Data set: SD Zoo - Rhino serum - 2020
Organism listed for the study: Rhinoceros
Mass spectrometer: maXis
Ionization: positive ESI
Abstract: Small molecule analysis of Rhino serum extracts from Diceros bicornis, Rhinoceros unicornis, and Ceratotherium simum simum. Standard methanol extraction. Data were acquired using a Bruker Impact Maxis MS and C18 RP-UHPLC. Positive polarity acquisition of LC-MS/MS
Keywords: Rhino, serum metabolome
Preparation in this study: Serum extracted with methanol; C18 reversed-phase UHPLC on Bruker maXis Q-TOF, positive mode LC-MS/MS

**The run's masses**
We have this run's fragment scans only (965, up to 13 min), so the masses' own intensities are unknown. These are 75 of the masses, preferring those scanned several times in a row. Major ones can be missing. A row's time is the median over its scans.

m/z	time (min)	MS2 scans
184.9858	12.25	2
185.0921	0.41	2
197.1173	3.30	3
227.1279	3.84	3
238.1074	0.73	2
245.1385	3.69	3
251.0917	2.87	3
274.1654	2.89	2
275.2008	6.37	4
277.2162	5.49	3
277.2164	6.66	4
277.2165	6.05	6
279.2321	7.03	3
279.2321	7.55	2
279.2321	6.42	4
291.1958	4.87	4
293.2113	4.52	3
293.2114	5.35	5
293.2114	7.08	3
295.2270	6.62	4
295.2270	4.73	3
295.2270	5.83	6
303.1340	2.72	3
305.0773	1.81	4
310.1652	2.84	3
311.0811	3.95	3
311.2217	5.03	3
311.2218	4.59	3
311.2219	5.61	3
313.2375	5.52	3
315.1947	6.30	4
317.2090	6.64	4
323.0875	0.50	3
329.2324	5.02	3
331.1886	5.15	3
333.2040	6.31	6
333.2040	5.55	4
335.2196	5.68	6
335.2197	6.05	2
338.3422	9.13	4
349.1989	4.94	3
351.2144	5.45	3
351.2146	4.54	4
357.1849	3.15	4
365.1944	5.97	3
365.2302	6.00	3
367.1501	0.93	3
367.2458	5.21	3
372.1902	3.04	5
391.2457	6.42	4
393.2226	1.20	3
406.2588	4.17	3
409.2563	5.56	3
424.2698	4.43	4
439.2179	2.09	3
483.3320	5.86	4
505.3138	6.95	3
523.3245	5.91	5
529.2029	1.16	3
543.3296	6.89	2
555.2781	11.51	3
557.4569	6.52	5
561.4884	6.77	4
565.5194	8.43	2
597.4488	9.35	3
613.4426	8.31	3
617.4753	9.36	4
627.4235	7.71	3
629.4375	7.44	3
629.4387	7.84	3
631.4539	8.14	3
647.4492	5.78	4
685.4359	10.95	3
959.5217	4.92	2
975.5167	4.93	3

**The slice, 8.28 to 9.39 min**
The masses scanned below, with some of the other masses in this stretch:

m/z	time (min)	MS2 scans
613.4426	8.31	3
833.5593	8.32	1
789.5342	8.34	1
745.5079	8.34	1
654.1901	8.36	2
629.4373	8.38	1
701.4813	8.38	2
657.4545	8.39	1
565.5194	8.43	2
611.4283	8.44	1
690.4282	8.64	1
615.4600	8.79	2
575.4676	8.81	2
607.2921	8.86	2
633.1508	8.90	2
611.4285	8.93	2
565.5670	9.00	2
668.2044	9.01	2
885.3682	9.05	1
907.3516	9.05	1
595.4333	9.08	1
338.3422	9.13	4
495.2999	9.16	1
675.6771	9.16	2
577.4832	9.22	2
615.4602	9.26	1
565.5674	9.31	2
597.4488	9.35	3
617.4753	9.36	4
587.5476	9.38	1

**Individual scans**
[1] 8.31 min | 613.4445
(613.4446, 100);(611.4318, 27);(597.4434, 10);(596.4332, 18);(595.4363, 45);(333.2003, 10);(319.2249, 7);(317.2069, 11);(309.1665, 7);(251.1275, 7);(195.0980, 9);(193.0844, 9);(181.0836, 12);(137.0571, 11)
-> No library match. Formula: undetermined. Mass differences fit H2O to 595.4363.

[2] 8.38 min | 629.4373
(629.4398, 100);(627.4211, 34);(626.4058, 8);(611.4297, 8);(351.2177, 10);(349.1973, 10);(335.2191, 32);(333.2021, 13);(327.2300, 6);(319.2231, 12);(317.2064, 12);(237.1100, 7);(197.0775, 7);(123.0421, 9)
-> Ion formula probably C36H62NaO7+. This spectrum alone may not be enough to confirm it.

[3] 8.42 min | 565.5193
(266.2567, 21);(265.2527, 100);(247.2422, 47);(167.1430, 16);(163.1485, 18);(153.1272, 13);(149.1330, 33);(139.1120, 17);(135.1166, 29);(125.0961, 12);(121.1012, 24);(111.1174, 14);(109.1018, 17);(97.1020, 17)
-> Ion formula C36H69O4+; adduct and structure open. Estimated probability 1.00. Likely class: Fatty Acyls.
Annotated peaks:
  m/z 265.2527 C18H33O+
  m/z 247.2422 C18H31+
  m/z 167.1430 C11H19O+
  m/z 163.1485 C12H19+
  m/z 153.1272 C10H17O+
  m/z 149.1330 C11H17+
  m/z 139.1120 C9H15O+
  m/z 135.1166 C10H15+
  m/z 125.0961 C8H13O+
  m/z 121.1012 C9H13+
  m/z 111.1174 C8H15+
  m/z 109.1018 C8H13+
  m/z 97.1020 C7H13+

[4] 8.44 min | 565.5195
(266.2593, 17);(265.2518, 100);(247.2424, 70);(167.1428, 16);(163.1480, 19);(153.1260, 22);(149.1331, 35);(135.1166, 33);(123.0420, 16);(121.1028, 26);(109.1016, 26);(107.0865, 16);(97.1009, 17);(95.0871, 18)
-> Ion formula probably C36H69O4+. This spectrum alone may not be enough to confirm it. Estimated probability 0.78.
Annotated peaks:
  m/z 247.2424 C18H31+
  m/z 167.1428 C11H19O+
  m/z 163.1480 C12H19+
  m/z 149.1331 C11H17+
  m/z 135.1166 C10H15+
  m/z 109.1016 C8H13+
  m/z 107.0865 C8H11+
  m/z 97.1009 C7H13+

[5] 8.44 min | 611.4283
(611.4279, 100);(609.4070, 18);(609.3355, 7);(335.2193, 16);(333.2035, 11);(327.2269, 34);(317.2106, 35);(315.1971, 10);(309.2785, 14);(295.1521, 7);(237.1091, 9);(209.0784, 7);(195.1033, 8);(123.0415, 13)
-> Ion formula probably C36H60NaO6+.

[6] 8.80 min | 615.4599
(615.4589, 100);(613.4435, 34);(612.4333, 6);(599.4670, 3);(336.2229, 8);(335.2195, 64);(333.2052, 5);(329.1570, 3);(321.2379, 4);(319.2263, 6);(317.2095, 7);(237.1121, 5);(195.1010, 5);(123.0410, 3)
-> Ion formula probably C36H64NaO6+. Estimated probability 0.56.
Annotated peaks:
  m/z 615.4589 C36H64NaO6+ (precursor)
  m/z 335.2195 C18H32NaO4+
  m/z 333.2052 C18H30NaO4+
  m/z 317.2095 C18H30NaO3+
  m/z 237.1121 C13H17O4+
  m/z 123.0410 C5H8NaO2+

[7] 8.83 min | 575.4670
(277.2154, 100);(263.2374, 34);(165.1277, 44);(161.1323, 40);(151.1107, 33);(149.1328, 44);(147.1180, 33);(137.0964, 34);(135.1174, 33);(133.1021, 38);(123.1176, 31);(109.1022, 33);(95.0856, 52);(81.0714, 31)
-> Ion formula probably C36H63O5+. This spectrum alone may not be enough to confirm it. Estimated probability 0.75.
Annotated peaks:
  m/z 263.2374 C18H31O+
  m/z 165.1277 C11H17O+
  m/z 161.1323 C12H17+
  m/z 149.1328 C11H17+
  m/z 147.1180 C11H15+
  m/z 137.0964 C9H13O+
  m/z 135.1174 C10H15+
  m/z 133.1021 C10H13+
  m/z 123.1176 C9H15+
  m/z 109.1022 C8H13+
  m/z 95.0856 C7H11+

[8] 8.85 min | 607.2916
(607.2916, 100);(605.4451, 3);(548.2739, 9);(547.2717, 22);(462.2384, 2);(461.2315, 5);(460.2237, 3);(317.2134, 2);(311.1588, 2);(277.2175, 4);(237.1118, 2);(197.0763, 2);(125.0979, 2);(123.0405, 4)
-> Ion formula probably C36H39N4O5+. Estimated probability 0.52. Likely class: Tetrapyrroles and derivatives.
Annotated peaks:
  m/z 607.2916 C36H39N4O5+ (precursor)
  m/z 547.2717 C34H35N4O3+
  m/z 461.2315 C27H31N3O4+•
  m/z 460.2237 C27H30N3O4+
  m/z 277.2175 C18H29O2+
  m/z 123.0405 C2H7N2O4+

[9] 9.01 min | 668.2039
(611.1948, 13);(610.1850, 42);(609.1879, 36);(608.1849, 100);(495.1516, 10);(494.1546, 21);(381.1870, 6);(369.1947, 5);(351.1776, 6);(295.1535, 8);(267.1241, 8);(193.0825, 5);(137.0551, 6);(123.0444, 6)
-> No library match. Formula: undetermined. Mass differences fit C2H4O2 to 608.1849. By mass alone: 123.0444 C7H7O2+.

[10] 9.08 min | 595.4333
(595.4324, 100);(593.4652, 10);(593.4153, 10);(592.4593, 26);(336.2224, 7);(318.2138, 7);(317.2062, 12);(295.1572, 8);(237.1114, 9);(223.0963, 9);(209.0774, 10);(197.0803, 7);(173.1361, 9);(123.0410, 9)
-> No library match. Formula: undetermined.

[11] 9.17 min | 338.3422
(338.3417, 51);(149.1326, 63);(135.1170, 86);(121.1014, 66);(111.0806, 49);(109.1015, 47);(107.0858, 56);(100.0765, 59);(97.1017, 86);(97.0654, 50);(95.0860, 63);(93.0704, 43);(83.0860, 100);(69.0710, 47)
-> Ion formula C22H44NO+; adduct and structure open. Estimated probability 1.00. Likely class: Fatty Acyls.
Annotated peaks:
  m/z 338.3417 C22H44NO+ (precursor)
  m/z 149.1326 C11H17+
  m/z 135.1170 C10H15+
  m/z 121.1014 C9H13+
  m/z 111.0806 C7H11O+
  m/z 109.1015 C8H13+
  m/z 107.0858 C8H11+
  m/z 100.0765 C5H10NO+
  m/z 97.1017 C7H13+
  m/z 97.0654 C6H9O+
  m/z 95.0860 C7H11+
  m/z 93.0704 C7H9+
  m/z 83.0860 C6H11+
  m/z 69.0710 C5H9+

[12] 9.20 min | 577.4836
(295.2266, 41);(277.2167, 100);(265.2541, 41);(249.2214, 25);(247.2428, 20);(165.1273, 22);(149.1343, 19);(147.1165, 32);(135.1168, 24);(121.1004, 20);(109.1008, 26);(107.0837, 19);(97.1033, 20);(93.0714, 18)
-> Ion formula C36H65O5+; adduct and structure open. Estimated probability 0.98.
Annotated peaks:
  m/z 295.2266 C18H31O3+
  m/z 277.2167 C18H29O2+
  m/z 265.2541 C18H33O+
  m/z 249.2214 C17H29O+
  m/z 247.2428 C18H31+
  m/z 165.1273 C11H17O+
  m/z 147.1165 C11H15+
  m/z 135.1168 C10H15+
  m/z 109.1008 C8H13+

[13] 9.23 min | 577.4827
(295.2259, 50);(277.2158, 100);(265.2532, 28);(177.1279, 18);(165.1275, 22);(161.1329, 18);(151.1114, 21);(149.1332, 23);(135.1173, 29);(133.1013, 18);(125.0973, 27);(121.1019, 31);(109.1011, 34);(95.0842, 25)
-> Ion formula C36H65O5+; adduct and structure open. Estimated probability 0.98.
Annotated peaks:
  m/z 265.2532 C18H33O+
  m/z 177.1279 C12H17O+
  m/z 165.1275 C11H17O+
  m/z 161.1329 C12H17+
  m/z 151.1114 C10H15O+
  m/z 149.1332 C11H17+
  m/z 135.1173 C10H15+
  m/z 133.1013 C10H13+
  m/z 125.0973 C8H13O+
  m/z 121.1019 C9H13+
  m/z 109.1011 C8H13+

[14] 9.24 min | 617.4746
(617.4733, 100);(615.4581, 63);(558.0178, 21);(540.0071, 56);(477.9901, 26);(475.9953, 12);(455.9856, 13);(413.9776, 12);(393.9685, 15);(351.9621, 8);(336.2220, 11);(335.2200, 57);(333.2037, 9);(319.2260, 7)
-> Ion formula probably C36H66NaO6+.

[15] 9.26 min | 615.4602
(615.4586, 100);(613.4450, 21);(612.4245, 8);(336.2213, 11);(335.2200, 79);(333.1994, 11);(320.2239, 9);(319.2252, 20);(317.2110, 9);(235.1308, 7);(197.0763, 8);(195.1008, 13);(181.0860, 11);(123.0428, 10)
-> Ion formula probably C36H64NaO6+. Estimated probability 0.70.
Annotated peaks:
  m/z 615.4586 C36H64NaO6+ (precursor)
  m/z 335.2200 C18H32NaO4+
  m/z 319.2252 C18H32NaO3+
  m/z 317.2110 C20H29O3+
  m/z 235.1308 C12H20NaO3+
  m/z 181.0860 C10H13O3+
  m/z 123.0428 C5H8NaO2+

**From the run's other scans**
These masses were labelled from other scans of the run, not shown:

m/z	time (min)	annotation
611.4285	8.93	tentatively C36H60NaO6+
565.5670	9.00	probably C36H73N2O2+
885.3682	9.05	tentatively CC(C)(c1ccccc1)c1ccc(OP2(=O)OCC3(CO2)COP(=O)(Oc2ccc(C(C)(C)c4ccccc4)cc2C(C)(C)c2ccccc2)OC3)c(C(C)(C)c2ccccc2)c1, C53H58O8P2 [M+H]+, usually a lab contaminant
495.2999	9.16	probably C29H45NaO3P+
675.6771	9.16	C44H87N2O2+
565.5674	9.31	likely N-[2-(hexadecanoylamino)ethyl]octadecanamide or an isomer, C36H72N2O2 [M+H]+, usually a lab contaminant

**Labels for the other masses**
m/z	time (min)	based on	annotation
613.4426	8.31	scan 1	unknown
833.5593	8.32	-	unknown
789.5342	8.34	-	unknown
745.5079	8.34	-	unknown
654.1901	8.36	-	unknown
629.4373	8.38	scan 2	tentatively C36H62NaO7+
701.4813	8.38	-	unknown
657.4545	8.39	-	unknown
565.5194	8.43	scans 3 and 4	C36H69O4+
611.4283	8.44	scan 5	tentatively C36H60NaO6+
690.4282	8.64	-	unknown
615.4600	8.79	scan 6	tentatively C36H64NaO6+
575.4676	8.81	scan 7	tentatively C36H63O5+
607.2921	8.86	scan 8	tentatively C36H39N4O5+
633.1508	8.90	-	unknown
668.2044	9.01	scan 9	unknown
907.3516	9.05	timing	probably [M+Na]+ of the molecule that gives 885.3682 (C53H58O8P2), usually a lab contaminant
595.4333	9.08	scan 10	unknown
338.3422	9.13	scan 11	C22H44NO+
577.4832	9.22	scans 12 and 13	C36H65O5+
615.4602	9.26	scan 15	tentatively C36H64NaO6+
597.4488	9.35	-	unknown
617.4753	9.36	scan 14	tentatively C36H66NaO6+
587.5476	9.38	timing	probably [M+Na]+ of the molecule that gives 565.5674 (likely N-[2-(hexadecanoylamino)ethyl]octadecanamide or an isomer), usually a lab contaminant

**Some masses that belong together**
- At 9.05 min, 2 masses probably come from one molecule, tentatively CC(C)(c1ccccc1)c1ccc(OP2(=O)OCC3(CO2)COP(=O)(Oc2ccc(C(C)(C)c4ccccc4)cc2C(C)(C)c2ccccc2)OC3)c(C(C)(C)c2ccccc2)c1 (C53H58O8P2), usually a lab contaminant: 885.3682 [M+H]+ and 907.3516 [M+Na]+.
- At 9.31 min, 2 masses probably come from one molecule, likely N-[2-(hexadecanoylamino)ethyl]octadecanamide or an isomer (C36H72N2O2), usually a lab contaminant: 565.5674 [M+H]+ and 587.5476 [M+Na]+.